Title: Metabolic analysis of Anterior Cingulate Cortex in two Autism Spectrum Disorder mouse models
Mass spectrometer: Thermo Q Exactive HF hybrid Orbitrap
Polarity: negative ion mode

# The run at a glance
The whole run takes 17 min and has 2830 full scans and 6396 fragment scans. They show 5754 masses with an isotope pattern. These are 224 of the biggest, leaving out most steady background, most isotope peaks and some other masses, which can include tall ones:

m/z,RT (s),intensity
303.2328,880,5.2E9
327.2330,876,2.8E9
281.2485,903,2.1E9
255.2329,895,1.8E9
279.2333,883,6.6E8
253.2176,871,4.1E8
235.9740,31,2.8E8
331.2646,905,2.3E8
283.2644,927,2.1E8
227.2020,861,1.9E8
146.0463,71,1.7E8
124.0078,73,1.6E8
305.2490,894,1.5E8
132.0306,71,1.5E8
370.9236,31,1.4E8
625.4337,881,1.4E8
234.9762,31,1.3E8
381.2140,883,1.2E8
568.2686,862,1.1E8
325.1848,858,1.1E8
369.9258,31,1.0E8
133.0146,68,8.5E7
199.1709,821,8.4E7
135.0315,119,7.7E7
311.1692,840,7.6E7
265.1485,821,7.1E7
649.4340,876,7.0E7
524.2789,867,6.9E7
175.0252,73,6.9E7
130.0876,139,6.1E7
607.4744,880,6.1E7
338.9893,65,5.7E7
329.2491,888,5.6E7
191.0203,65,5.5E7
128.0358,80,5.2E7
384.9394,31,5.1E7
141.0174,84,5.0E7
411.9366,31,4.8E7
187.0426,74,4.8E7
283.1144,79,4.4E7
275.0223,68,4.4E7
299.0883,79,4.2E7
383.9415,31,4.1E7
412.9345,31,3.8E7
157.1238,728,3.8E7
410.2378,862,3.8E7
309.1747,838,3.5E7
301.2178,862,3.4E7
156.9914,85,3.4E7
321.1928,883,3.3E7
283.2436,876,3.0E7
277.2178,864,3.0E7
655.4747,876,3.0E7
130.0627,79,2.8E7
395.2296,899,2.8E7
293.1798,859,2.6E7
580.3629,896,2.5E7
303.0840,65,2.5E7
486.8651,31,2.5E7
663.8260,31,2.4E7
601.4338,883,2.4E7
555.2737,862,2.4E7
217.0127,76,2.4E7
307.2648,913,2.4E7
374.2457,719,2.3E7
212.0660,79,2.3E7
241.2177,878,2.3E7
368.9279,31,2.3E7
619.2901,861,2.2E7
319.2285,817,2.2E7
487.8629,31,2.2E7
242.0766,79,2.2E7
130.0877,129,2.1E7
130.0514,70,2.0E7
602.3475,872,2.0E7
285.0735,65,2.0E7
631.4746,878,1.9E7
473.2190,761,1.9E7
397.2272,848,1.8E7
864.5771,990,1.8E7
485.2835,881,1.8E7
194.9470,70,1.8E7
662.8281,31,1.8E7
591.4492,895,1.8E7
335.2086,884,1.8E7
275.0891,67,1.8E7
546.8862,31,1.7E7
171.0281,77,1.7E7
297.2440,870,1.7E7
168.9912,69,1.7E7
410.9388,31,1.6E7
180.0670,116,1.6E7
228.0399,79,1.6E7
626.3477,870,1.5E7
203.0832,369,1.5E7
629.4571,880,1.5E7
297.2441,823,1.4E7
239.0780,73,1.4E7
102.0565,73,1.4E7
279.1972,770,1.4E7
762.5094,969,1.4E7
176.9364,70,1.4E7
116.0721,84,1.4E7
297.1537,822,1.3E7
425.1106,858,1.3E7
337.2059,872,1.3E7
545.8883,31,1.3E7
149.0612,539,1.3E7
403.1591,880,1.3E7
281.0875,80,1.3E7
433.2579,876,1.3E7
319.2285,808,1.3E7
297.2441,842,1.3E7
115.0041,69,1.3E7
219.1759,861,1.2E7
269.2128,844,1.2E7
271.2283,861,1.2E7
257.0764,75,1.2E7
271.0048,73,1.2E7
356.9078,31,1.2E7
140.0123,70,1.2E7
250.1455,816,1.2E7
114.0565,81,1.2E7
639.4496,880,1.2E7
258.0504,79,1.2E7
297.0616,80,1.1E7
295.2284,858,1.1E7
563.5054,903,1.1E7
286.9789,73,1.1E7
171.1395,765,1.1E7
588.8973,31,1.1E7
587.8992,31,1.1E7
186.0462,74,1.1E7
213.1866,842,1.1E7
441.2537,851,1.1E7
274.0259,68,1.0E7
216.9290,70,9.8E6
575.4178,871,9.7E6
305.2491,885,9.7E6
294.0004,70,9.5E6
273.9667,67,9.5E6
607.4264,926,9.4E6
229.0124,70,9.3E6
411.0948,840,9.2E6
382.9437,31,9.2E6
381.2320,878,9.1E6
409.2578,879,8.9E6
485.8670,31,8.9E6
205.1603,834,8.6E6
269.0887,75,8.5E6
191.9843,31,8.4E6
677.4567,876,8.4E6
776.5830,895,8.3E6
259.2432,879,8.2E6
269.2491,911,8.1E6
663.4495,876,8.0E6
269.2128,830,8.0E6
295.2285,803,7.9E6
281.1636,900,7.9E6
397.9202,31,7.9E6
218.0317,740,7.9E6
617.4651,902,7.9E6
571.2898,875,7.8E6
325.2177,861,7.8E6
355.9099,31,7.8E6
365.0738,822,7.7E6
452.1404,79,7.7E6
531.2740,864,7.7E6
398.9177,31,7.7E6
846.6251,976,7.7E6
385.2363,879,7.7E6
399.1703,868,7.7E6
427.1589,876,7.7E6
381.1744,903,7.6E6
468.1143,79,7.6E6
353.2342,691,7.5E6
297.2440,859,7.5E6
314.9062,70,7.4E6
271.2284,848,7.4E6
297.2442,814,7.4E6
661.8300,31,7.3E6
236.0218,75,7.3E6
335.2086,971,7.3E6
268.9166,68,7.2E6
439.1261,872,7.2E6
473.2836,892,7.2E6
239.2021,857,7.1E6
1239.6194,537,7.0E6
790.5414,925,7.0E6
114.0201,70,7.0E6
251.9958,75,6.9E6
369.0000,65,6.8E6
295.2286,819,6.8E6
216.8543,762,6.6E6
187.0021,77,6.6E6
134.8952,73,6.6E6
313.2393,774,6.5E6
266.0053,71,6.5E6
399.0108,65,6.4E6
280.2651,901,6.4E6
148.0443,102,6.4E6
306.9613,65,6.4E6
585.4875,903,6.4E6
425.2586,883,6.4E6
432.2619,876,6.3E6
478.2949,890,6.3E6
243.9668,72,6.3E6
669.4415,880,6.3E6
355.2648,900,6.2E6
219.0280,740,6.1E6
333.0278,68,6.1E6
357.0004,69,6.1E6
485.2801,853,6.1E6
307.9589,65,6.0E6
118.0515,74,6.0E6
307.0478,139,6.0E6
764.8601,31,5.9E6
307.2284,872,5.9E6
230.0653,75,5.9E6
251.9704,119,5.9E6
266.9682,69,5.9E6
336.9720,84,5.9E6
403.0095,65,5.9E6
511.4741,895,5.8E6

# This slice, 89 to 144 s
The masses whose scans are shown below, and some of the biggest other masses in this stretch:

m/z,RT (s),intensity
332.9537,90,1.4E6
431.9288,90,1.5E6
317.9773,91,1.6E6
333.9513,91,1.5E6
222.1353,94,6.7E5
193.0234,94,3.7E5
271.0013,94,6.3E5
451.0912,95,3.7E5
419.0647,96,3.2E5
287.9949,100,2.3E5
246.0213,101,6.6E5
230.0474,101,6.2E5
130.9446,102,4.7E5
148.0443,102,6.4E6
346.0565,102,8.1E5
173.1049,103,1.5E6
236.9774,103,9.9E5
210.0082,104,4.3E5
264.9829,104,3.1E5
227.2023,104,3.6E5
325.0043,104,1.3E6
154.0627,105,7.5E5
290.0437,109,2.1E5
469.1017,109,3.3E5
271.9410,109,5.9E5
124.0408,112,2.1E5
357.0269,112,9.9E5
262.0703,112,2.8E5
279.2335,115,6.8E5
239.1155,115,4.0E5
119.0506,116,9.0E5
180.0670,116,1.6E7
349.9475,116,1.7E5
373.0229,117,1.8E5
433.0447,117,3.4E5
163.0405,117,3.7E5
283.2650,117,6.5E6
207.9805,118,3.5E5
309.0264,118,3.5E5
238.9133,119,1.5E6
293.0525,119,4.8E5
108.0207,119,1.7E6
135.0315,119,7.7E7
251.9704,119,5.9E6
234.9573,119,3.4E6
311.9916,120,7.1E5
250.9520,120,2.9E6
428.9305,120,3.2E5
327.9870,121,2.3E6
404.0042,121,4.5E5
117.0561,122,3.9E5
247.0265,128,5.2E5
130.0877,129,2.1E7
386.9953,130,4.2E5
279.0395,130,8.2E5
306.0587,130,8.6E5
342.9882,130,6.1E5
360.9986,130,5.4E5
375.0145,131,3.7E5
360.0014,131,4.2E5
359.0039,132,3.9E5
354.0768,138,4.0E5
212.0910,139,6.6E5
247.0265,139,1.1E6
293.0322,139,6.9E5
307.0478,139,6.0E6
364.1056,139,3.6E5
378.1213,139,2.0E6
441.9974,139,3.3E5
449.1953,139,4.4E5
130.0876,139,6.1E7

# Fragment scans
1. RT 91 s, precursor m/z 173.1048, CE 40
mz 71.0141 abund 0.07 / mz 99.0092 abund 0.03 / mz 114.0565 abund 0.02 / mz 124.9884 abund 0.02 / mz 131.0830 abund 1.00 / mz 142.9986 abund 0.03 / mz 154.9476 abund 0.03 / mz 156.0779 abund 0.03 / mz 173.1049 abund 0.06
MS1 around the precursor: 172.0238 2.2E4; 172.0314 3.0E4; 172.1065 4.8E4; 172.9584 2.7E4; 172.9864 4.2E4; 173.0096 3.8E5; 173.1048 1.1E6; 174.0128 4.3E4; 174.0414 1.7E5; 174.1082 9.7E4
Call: The ion is C6H13N4O2-. Estimated probability 1.00. Class: Carboxylic acids and derivatives.
Annotated peaks:
  71.0141: C3H3O2-
  131.0830: C5H11N2O2-
  173.1049: precursor

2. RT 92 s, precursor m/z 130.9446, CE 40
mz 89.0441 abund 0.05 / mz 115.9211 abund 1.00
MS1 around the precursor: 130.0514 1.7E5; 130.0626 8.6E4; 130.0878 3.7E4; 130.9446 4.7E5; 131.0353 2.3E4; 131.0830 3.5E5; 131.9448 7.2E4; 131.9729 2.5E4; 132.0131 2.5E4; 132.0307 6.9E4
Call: Likely inorganic or metal-containing ion. This scan alone may not settle the call. Estimated probability 0.78.

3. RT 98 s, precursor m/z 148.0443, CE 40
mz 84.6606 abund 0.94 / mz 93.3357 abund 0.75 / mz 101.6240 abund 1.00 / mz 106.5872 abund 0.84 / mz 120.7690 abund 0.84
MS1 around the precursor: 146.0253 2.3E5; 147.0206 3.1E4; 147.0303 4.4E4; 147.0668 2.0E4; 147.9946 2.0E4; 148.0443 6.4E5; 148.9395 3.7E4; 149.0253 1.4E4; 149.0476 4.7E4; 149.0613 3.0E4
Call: Best ion formula, uncertain: C5H10NO2S-. This scan alone may not settle the call. Much of the strong signal is not assigned to this ion.

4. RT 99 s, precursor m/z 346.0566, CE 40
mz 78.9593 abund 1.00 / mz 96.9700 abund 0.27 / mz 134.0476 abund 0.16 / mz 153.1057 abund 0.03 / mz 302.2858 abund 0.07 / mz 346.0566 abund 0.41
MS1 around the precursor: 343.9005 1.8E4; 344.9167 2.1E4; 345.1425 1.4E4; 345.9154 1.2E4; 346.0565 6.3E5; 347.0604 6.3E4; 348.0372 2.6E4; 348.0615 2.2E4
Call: [M-H]- of C10H14N5O7P, probably adenosine 5'-monophosphate, Nc1ncnc2c1ncn2C1OC(COP(=O)(O)O)C(O)C1O. Estimated probability 0.85. Class: Purine nucleotides.
Annotated peaks:
  78.9593: O3P- metaphosphate
  96.9700: H2O4P- dihydrogen phosphate
  134.0476: C5H4N5- deprotonated adenine
  346.0566: precursor
Possible structures for C10H14N5O7P [M-H]- (probability):
  adenosine 5'-monophosphate, Nc1ncnc2c1ncn2C1OC(COP(=O)(O)O)C(O)C1O, p=0.85
  something else, p=0.15

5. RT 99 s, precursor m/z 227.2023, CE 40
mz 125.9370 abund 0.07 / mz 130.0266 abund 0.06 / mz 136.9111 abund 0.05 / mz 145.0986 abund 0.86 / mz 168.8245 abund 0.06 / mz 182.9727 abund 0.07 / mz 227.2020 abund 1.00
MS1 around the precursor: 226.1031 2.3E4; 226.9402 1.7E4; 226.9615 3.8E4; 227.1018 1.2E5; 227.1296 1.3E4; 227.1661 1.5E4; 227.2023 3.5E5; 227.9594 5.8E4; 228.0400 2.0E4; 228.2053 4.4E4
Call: Best ion formula, uncertain: C14H27O2-. This scan alone may not settle the call.

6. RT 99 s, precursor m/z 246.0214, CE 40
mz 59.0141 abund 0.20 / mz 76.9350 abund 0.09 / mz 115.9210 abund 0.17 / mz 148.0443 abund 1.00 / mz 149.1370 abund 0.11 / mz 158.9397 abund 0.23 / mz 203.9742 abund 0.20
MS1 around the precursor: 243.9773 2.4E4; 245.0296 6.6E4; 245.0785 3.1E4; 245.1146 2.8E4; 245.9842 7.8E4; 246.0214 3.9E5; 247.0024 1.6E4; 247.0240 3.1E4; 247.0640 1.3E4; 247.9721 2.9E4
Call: Mass differences fit C3H6 to 203.9742, H3PO4 to 148.0443. Ranked ion formulas (unconfirmed): C5H13NO6PS- 0.40.

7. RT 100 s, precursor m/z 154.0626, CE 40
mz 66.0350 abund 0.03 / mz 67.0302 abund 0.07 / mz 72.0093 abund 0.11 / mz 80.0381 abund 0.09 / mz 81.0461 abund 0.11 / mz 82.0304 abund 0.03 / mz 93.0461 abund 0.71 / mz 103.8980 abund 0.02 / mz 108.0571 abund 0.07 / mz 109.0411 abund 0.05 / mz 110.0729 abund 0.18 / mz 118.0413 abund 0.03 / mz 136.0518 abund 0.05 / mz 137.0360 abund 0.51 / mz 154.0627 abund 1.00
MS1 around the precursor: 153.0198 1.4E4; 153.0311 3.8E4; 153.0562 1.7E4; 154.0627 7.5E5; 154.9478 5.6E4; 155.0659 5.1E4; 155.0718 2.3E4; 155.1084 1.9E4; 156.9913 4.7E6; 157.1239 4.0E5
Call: C6H9N3O2, seen as [M-H]-. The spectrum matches histidine, NC(Cc1c[nH]cn1)C(=O)O (MSI level 2). Belongs to Organic acids and derivatives > Carboxylic acids and derivatives.
Annotated peaks:
  66.0350: C4H4N-
  67.0302: C3H3N2-
  72.0093: C2H2NO2-
  80.0381: C4H4N2-•
  81.0461: C4H5N2- (piece *Cc1c[nH]cn1)
  93.0461: C5H5N2-
  108.0571: C5H6N3-
  109.0411: C5H5N2O-
  110.0729: C5H8N3-
  118.0413: C6H4N3-
  136.0518: C6H6N3O-
  137.0360: C6H5N2O2-
  154.0627: precursor

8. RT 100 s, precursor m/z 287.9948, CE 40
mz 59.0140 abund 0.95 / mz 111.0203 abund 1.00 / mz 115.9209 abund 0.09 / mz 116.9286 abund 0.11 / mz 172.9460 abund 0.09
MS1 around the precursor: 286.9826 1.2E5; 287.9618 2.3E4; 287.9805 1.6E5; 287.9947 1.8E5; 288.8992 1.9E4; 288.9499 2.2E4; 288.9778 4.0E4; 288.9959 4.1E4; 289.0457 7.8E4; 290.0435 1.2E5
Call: Unassigned. The spectrum may be mixed.

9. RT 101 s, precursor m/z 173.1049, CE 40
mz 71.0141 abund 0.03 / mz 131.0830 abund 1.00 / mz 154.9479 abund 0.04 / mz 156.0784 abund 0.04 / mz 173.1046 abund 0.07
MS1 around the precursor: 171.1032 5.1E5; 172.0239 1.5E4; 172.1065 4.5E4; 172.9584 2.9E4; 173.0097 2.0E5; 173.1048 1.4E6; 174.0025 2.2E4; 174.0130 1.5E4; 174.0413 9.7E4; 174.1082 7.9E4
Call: The ion is C6H13N4O2-. Estimated probability 1.00. Class: Carboxylic acids and derivatives.
Annotated peaks:
  131.0830: C5H11N2O2-
  173.1046: precursor

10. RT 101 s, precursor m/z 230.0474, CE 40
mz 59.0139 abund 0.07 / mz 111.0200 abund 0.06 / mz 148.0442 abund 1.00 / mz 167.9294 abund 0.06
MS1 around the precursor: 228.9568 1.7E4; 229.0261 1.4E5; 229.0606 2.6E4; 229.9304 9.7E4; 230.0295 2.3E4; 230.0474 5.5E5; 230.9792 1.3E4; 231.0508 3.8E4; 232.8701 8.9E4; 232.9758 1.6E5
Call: Likely inorganic or metal-containing ion. This scan alone may not settle the call. Estimated probability 0.78.

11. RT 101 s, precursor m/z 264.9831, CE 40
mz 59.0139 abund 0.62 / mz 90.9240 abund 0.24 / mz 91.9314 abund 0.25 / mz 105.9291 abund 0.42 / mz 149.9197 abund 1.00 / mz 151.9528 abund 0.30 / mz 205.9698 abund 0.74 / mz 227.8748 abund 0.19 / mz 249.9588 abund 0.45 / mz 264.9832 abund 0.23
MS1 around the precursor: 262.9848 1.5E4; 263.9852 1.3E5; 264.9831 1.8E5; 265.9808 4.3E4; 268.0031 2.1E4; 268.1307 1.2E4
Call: Likely inorganic or metal-containing ion. Estimated probability 0.80.

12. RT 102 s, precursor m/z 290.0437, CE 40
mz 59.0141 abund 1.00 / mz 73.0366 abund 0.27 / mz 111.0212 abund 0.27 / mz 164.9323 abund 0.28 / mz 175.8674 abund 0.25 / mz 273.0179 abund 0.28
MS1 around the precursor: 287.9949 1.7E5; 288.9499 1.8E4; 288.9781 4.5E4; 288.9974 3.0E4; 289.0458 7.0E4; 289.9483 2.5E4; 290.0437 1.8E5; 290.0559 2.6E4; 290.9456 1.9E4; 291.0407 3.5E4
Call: Mass differences fit NH3 to 273.0179. Ranked ion formulas (unconfirmed): C10H13NO7P- 0.49.

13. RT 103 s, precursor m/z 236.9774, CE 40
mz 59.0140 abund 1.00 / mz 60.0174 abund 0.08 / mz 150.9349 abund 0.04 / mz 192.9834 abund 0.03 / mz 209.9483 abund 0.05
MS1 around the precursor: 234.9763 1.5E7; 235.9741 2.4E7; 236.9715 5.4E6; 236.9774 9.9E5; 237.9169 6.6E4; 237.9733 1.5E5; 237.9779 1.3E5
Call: Ranked ion formulas (unconfirmed): C7H10BrO4- 0.11. The spectrum may be mixed.

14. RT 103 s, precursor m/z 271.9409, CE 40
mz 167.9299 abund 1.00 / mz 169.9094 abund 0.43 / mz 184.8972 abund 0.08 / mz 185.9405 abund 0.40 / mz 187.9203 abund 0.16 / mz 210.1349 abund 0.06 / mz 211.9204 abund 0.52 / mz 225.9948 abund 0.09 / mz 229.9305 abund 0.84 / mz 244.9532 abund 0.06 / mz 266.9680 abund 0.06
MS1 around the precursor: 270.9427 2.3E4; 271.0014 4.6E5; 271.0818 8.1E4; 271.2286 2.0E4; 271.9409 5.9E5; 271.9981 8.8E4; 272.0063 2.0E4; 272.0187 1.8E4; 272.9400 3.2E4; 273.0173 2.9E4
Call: Likely inorganic or metal-containing ion. Estimated probability 0.80.

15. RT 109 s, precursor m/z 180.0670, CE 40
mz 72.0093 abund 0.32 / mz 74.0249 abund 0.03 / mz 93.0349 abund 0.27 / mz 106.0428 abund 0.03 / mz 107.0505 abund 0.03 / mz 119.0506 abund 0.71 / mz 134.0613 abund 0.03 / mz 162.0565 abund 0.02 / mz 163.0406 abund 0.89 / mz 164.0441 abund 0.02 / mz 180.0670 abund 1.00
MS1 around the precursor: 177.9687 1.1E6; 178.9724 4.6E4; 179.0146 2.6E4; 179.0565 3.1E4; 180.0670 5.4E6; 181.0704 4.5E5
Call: [M-H]-, C9H11NO3, NC(Cc1ccc(O)cc1)C(=O)O, Tyrosine [level 2]. Belongs to Carboxylic acids and derivatives.
Annotated peaks:
  72.0093: C2H2NO2-
  74.0249: C2H4NO2- glycinate
  93.0349: C6H5O- (piece *c1ccc(O)cc1)
  107.0505: C7H7O- (piece *Cc1ccc(O)cc1)
  119.0506: C8H7O-
  134.0613: C8H8NO-
  162.0565: C9H8NO2-
  163.0406: C9H7O3-
  180.0670: precursor

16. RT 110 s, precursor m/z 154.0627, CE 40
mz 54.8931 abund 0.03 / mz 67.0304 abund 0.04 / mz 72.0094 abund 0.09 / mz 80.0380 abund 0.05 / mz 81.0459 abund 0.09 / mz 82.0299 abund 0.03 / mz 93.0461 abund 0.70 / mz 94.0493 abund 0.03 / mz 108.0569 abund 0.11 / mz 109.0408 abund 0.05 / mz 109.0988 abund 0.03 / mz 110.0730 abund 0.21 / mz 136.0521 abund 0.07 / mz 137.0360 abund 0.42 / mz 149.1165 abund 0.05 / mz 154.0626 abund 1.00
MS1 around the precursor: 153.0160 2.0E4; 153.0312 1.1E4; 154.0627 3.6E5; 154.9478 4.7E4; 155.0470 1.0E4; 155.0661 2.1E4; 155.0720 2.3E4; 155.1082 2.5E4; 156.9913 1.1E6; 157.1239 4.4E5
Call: Putatively histidine (C6H9N3O2, [M-H]-): C(N)(Cc1c[nH]cn1)C(=O)O Stereochemistry is not determined. (Carboxylic acids and derivatives).
Annotated peaks:
  67.0304: C3H3N2-
  72.0094: C2H2NO2-
  81.0459: C4H5N2- (piece *Cc1c[nH]cn1)
  93.0461: C5H5N2-
  108.0569: C5H6N3-
  109.0408: C5H5N2O-
  110.0730: C5H8N3-
  136.0521: C6H6N3O-
  137.0360: C6H5N2O2-
  154.0626: precursor

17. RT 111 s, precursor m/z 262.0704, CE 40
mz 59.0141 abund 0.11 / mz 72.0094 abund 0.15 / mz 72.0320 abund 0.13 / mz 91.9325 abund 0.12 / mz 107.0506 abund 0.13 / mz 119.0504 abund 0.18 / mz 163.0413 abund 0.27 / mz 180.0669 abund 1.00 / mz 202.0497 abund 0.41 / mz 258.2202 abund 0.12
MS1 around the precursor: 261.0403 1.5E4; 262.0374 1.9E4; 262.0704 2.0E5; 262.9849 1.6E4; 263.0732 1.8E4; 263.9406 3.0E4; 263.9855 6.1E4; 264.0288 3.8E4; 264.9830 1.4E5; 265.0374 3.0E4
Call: Mass differences fit C2H4O2 to 202.0497. Ranked ion formulas (unconfirmed): C11H11F3NO3- 0.13.

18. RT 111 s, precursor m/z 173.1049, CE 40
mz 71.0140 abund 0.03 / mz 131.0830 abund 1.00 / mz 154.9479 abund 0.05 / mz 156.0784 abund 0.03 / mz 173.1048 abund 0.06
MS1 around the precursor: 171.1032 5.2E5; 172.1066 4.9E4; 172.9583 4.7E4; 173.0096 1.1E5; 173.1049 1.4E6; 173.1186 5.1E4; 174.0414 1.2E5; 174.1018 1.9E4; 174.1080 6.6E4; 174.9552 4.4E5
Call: The ion is C6H13N4O2-. Estimated probability 1.00. Class: Carboxylic acids and derivatives.
Annotated peaks:
  131.0830: C5H11N2O2-
  173.1048: precursor

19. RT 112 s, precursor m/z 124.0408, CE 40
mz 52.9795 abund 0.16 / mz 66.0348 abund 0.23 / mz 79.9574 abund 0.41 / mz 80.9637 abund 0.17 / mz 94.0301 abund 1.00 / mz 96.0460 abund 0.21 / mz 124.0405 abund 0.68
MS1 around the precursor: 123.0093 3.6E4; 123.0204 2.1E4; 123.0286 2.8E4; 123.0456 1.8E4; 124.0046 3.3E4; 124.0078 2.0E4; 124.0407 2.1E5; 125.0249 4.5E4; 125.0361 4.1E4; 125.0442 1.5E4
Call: The ion is C6H6NO2-. Estimated probability 1.00. Class: Organooxygen compounds.
Annotated peaks:
  66.0348: C4H4N-
  94.0301: C5H4NO-
  96.0460: C5H6NO-
  124.0405: precursor

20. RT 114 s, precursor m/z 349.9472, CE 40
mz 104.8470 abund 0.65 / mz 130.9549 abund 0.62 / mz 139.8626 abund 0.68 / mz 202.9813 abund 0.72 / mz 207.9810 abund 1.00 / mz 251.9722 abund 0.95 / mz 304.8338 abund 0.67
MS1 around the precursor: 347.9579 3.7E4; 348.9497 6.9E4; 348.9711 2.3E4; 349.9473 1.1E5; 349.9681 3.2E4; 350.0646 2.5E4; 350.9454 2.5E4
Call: Likely inorganic or metal-containing ion. Estimated probability 0.65.

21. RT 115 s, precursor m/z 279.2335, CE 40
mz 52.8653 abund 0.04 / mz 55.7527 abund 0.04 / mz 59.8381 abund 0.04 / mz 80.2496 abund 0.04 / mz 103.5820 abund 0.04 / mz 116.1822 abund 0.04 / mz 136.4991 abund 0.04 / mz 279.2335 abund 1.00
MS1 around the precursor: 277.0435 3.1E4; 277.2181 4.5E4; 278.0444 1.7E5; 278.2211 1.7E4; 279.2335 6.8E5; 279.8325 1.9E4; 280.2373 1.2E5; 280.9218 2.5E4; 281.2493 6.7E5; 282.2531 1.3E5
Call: Best ion formula, uncertain: C18H31O2-. This scan alone may not settle the call.

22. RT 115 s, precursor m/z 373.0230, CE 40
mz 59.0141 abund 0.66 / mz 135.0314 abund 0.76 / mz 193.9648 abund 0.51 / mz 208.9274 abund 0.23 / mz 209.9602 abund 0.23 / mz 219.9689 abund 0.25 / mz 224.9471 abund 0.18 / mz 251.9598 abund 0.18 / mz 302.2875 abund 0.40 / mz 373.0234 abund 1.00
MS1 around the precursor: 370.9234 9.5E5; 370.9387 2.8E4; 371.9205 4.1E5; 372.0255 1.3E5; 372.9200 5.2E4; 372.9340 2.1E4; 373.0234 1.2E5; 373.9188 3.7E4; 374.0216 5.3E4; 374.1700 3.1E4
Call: Unassigned.

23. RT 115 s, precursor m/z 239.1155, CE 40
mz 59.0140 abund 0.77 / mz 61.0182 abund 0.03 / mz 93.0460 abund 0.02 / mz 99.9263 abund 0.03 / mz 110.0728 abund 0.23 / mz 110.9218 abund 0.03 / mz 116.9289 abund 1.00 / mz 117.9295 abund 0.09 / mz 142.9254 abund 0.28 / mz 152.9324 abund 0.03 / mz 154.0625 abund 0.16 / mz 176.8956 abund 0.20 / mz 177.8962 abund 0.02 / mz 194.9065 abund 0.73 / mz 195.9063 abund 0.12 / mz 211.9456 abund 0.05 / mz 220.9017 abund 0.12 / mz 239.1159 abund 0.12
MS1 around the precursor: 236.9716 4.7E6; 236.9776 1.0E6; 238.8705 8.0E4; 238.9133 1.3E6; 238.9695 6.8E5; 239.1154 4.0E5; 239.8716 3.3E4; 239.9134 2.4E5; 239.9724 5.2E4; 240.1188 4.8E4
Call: Best ion formula, uncertain: C10H15N4O3-. Much of the strong signal is not assigned to this ion. The spectrum may be mixed.

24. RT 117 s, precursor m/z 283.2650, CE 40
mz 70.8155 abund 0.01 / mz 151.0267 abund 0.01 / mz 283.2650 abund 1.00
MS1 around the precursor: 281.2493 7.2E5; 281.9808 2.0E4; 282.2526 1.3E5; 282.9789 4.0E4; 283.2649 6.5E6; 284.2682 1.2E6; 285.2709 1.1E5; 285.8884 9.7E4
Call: Best ion formula, uncertain: C18H35O2-. This scan alone may not settle the call.

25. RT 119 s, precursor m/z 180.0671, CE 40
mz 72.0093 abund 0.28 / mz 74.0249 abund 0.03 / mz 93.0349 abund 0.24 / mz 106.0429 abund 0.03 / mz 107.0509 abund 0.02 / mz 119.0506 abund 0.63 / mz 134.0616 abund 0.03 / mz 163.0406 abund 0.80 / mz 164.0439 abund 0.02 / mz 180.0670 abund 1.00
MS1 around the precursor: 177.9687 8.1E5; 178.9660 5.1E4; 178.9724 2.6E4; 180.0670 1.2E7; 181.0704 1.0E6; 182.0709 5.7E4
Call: [M-H]- of Tyrosine (C9H11NO3); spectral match. NC(Cc1ccc(O)cc1)C(=O)O. Class: Carboxylic acids and derivatives.
Annotated peaks:
  72.0093: C2H2NO2-
  74.0249: C2H4NO2- glycinate
  93.0349: C6H5O- (piece *c1ccc(O)cc1)
  107.0509: C7H7O- (piece *Cc1ccc(O)cc1)
  119.0506: C8H7O-
  134.0616: C8H8NO-
  163.0406: C9H7O3-
  180.0670: precursor

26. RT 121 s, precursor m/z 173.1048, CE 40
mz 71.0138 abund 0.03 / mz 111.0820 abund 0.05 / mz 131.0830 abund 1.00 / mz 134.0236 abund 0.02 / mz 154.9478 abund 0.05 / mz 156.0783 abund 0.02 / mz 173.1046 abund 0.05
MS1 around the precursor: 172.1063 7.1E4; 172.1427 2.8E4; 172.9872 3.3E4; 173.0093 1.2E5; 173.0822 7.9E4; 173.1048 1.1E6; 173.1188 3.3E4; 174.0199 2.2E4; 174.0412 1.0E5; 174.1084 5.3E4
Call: C6H14N4O2, seen as [M-H]-; assigned to Arginine, NC(N)=NCCCC(N)C(=O)O. Estimated probability 0.91. Class: Carboxylic acids and derivatives.
Annotated peaks:
  131.0830: C5H11N2O2-
  173.1046: precursor
Possible structures for C6H14N4O2 [M-H]- (probability):
  Arginine, NC(N)=NCCCC(N)C(=O)O, p=0.91
  something else, p=0.09

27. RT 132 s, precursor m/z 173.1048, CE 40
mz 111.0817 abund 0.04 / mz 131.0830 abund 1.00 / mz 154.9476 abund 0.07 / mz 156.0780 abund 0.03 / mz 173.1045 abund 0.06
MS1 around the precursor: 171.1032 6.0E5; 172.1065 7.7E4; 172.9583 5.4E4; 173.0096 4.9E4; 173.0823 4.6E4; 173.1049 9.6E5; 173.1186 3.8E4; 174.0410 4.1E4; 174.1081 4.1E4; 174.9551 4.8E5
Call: C6H14N4O2, seen as [M-H]-; assigned to Arginine, NC(N)=NCCCC(N)C(=O)O. Estimated probability 0.92. Class: Carboxylic acids and derivatives.
Annotated peaks:
  131.0830: C5H11N2O2-
  173.1045: precursor
Possible structures for C6H14N4O2 [M-H]- (probability):
  Arginine, NC(N)=NCCCC(N)C(=O)O, p=0.92
  something else, p=0.08

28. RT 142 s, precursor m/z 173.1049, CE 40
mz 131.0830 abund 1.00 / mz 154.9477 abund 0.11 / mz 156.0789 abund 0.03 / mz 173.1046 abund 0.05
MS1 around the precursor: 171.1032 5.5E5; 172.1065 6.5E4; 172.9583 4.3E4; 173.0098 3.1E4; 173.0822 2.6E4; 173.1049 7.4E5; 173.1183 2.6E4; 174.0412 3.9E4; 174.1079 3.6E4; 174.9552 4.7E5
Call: C6H14N4O2, seen as [M-H]-; assigned to Arginine, NC(N)=NCCCC(N)C(=O)O. Estimated probability 0.92. Class: Carboxylic acids and derivatives.
Annotated peaks:
  131.0830: C5H11N2O2-
  173.1046: precursor
Possible structures for C6H14N4O2 [M-H]- (probability):
  Arginine, NC(N)=NCCCC(N)C(=O)O, p=0.92
  something else, p=0.08

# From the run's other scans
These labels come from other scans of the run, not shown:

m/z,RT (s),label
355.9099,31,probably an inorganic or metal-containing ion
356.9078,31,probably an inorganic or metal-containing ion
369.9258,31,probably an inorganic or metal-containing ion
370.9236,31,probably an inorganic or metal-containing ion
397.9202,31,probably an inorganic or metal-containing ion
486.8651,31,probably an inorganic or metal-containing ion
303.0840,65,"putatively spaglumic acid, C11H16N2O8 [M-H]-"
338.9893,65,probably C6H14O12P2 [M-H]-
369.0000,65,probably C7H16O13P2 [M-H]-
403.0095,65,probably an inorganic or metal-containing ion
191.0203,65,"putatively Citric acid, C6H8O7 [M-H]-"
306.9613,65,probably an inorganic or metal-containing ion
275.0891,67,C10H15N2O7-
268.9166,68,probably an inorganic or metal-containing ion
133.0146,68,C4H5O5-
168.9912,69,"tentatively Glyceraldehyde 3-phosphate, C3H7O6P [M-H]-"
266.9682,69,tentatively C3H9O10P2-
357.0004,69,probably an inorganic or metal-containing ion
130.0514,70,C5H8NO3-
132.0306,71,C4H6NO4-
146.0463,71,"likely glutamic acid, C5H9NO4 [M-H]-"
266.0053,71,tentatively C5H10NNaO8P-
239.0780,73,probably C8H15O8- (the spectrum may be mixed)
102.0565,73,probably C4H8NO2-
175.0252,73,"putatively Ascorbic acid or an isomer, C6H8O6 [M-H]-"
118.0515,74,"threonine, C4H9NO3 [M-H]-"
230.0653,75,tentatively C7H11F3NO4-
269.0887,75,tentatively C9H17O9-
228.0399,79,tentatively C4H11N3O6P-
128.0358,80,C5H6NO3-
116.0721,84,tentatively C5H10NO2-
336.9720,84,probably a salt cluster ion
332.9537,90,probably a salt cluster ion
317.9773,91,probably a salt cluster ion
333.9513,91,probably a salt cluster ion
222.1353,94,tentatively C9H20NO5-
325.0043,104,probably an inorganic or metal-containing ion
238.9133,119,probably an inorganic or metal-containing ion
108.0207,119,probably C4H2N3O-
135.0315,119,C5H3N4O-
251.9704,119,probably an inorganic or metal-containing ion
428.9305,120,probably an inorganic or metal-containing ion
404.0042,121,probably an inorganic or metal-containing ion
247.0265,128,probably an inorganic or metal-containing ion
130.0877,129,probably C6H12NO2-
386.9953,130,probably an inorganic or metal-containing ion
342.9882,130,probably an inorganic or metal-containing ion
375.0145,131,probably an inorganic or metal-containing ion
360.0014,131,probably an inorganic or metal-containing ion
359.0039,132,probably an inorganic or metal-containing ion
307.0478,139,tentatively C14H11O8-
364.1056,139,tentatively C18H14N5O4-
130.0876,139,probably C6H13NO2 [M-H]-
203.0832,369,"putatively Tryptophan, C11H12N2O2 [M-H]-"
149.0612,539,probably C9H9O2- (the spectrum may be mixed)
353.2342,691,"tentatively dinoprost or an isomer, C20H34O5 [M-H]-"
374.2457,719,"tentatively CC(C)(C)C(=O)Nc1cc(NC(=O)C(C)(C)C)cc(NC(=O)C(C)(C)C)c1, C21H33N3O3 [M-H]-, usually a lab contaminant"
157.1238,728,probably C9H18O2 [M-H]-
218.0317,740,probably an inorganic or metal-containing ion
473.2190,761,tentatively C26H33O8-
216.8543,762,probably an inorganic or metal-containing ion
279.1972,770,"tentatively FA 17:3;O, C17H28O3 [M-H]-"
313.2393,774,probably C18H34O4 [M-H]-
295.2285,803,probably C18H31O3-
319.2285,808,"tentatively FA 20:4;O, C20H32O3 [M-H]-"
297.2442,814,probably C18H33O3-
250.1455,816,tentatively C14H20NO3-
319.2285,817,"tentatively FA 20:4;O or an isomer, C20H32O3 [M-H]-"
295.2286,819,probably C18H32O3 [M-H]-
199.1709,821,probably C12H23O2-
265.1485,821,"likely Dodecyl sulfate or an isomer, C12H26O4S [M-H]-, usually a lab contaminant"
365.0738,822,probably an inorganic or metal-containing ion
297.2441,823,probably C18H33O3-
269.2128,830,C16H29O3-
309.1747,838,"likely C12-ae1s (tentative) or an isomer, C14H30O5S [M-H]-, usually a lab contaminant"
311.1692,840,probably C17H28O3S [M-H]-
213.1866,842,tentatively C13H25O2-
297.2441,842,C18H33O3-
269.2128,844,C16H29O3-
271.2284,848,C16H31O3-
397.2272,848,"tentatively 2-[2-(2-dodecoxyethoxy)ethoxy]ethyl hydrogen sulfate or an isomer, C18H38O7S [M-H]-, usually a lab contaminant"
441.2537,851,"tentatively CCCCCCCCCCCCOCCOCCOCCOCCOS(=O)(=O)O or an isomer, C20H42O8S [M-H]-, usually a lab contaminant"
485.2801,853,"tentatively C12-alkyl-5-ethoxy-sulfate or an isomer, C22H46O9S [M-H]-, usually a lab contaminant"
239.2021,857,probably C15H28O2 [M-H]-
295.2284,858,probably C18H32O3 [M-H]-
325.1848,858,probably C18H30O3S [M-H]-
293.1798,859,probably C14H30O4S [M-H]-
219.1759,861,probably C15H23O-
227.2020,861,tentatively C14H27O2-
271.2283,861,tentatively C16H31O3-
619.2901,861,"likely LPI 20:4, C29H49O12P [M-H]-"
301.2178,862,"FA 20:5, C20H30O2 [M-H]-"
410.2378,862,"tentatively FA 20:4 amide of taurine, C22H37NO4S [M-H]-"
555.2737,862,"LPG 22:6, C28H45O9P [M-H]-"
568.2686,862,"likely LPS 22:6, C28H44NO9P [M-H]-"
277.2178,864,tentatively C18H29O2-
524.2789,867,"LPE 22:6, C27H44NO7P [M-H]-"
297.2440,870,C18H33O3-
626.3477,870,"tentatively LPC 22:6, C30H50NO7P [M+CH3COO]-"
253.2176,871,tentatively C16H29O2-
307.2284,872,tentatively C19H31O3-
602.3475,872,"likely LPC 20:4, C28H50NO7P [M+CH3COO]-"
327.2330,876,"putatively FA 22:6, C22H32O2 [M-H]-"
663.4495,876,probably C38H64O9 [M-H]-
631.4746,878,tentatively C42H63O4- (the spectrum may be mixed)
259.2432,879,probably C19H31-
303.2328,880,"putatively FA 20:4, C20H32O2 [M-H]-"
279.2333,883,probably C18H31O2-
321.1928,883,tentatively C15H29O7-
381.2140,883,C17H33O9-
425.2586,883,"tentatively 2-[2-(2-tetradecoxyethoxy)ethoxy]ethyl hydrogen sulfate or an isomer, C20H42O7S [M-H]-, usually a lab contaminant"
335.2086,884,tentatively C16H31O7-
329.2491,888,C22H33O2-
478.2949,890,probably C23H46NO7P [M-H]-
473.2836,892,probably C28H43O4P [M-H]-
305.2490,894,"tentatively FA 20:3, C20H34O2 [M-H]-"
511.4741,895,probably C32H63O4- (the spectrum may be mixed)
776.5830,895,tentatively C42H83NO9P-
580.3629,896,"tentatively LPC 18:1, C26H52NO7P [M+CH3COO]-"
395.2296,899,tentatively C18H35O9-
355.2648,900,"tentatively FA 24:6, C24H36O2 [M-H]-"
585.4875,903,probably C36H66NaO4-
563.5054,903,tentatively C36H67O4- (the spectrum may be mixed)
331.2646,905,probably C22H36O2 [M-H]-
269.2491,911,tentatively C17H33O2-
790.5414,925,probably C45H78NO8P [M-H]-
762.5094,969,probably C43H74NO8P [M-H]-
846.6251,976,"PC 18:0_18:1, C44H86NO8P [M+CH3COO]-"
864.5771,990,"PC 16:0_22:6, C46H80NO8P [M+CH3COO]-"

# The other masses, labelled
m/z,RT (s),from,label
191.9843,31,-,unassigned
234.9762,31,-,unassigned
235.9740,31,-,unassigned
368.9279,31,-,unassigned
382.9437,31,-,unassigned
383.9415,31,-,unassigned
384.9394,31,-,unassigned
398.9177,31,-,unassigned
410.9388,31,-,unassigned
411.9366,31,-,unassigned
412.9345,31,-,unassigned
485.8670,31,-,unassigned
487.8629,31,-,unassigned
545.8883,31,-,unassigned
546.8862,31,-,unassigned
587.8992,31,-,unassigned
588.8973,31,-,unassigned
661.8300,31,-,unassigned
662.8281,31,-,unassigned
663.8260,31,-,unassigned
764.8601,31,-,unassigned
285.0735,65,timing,probably [M-H-H2O]- of the molecule that gives 303.0840 (putatively spaglumic acid)
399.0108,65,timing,probably [M+CH3COO]- of the molecule that gives 338.9893 (C6H14O12P2)
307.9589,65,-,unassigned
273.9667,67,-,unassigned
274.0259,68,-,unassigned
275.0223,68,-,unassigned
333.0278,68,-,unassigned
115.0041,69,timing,probably [M-H-H2O]- of the molecule that gives 133.0146 (C4H6O5)
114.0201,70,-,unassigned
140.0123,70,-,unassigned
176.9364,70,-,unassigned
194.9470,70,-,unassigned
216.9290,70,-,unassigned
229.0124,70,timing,probably [M+CH3COO]- of the molecule that gives 168.9912 (tentatively Glyceraldehyde 3-phosphate)
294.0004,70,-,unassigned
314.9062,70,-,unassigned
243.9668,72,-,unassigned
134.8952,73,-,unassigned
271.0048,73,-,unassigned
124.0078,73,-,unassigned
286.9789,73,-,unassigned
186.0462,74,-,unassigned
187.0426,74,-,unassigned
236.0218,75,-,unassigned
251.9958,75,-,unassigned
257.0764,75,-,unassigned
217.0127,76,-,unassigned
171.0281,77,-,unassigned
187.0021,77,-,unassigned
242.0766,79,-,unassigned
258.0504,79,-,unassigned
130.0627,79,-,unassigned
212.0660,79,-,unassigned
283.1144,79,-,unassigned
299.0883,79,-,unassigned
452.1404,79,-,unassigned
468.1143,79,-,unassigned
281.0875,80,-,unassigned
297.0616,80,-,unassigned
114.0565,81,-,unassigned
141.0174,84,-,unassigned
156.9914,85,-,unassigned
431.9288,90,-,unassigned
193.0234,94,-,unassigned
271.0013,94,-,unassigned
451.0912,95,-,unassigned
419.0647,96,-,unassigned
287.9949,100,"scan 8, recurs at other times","unassigned (perhaps background, or a peak's tail)"
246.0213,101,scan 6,unassigned
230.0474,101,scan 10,probably an inorganic or metal-containing ion
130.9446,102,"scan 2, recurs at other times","probably an inorganic or metal-containing ion (perhaps background, or a peak's tail)"
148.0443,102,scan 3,tentatively C5H10NO2S- (the spectrum may be mixed)
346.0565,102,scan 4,"likely adenosine 5'-monophosphate, C10H14N5O7P [M-H]-"
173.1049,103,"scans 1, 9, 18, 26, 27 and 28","Arginine, C6H14N4O2 [M-H]-"
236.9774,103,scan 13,unassigned
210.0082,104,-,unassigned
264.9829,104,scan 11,probably an inorganic or metal-containing ion
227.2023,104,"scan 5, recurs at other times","tentatively C14H27O2- (perhaps background, or a peak's tail)"
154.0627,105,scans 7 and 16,"putatively histidine, C6H9N3O2 [M-H]-"
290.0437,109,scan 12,unassigned
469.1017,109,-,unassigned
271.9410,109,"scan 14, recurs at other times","probably an inorganic or metal-containing ion (perhaps background, or a peak's tail)"
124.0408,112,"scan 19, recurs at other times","C6H6NO2- (perhaps background, or a peak's tail)"
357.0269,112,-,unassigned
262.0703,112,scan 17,unassigned
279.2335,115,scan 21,tentatively C18H31O2-
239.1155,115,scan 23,tentatively C10H15N4O3- (the spectrum may be mixed)
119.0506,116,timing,probably an in-source fragment of the molecule that gives 180.0670 (putatively Tyrosine)
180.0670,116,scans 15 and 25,"putatively Tyrosine, C9H11NO3 [M-H]-"
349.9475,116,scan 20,probably an inorganic or metal-containing ion
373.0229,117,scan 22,unassigned
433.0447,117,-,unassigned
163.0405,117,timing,probably an in-source fragment of the molecule that gives 180.0670 (putatively Tyrosine)
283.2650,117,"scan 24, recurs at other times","tentatively C18H35O2- (perhaps background, or a peak's tail)"
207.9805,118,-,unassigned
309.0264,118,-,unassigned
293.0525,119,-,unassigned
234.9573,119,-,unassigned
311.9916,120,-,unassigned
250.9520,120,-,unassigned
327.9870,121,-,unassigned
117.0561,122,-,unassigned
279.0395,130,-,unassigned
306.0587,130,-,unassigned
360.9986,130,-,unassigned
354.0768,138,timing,probably [M+Cl]- of the molecule that gives 364.1056 (tentatively C17H13N5O2)
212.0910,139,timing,probably [M-H+CH3COONa]- of the molecule that gives 130.0876 (C6H13NO2)
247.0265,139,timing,probably [M-H]- of the molecule that gives 307.0478 (tentatively C12H8O6)
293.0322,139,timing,probably [M+HCOO]- of the molecule that gives 307.0478 (tentatively C12H8O6)
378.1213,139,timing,probably [M+CH3COO]- of the molecule that gives 364.1056 (tentatively C17H13N5O2)
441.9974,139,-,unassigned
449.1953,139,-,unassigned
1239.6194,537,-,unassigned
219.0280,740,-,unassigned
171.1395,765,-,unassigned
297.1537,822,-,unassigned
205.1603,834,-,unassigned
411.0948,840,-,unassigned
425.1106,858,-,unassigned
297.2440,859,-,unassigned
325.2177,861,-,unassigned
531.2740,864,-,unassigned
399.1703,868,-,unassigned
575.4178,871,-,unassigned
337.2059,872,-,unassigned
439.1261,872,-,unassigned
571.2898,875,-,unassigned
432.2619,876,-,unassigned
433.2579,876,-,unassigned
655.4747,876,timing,probably [2M-H]- of the molecule that gives 327.2330 (putatively FA 22:6)
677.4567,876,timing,probably [2M+Na-2H]- of the molecule that gives 327.2330 (putatively FA 22:6)
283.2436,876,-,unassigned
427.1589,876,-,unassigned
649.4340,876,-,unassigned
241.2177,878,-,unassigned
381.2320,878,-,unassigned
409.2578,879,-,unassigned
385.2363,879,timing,probably [M-H+CH3COONa]- of the molecule that gives 303.2328 (putatively FA 20:4)
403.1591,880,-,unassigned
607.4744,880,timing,probably [2M-H]- of the molecule that gives 303.2328 (putatively FA 20:4)
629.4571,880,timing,probably [2M+Na-2H]- of the molecule that gives 303.2328 (putatively FA 20:4)
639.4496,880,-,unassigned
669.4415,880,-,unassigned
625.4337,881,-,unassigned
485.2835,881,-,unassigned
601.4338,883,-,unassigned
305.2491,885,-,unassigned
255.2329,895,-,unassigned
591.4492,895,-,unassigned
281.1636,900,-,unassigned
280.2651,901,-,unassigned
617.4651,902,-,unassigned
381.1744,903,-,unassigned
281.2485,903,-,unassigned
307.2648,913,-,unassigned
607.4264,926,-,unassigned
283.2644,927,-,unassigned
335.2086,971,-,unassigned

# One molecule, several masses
- At 65 s, 2 masses probably come from one molecule, putatively spaglumic acid (C11H16N2O8): 303.0840 [M-H]- and 285.0735 [M-H-H2O]-.
- At 65 s, 2 masses probably come from one molecule, C6H14O12P2: 338.9893 [M-H]- and 399.0108 [M+CH3COO]-.
- At 68 s, 2 masses probably come from one molecule, C4H6O5: 133.0146 [M-H]- and 115.0041 [M-H-H2O]-.
- At 69 s, 2 masses probably come from one molecule, tentatively Glyceraldehyde 3-phosphate (C3H7O6P): 168.9912 [M-H]- and 229.0124 [M+CH3COO]-.
- At 116 s, 3 masses probably come from one molecule, putatively Tyrosine (C9H11NO3): 180.0670 [M-H]-, 119.0506 fragment and 163.0405 fragment.
- At 139 s, 3 masses probably come from one molecule, C12H8O6: 307.0478 [M+CH3COO]-, 247.0265 [M-H]- and 293.0322 [M+HCOO]-.
- At 139 s, 3 masses probably come from one molecule, C17H13N5O2: 364.1056 [M+HCOO]-, 378.1213 [M+CH3COO]- and 354.0768 [M+Cl]-.
- At 139 s, 2 masses probably come from one molecule, C6H13NO2: 130.0876 [M-H]- and 212.0910 [M-H+CH3COONa]-.
- At 876 s, 3 masses probably come from one molecule, putatively FA 22:6 (C22H32O2): 327.2330 [M-H]-, 655.4747 [2M-H]- and 677.4567 [2M+Na-2H]-.
- At 880 s, 4 masses probably come from one molecule, putatively FA 20:4 (C20H32O2): 303.2328 [M-H]-, 385.2363 [M-H+CH3COONa]-, 607.4744 [2M-H]- and 629.4571 [2M+Na-2H]-.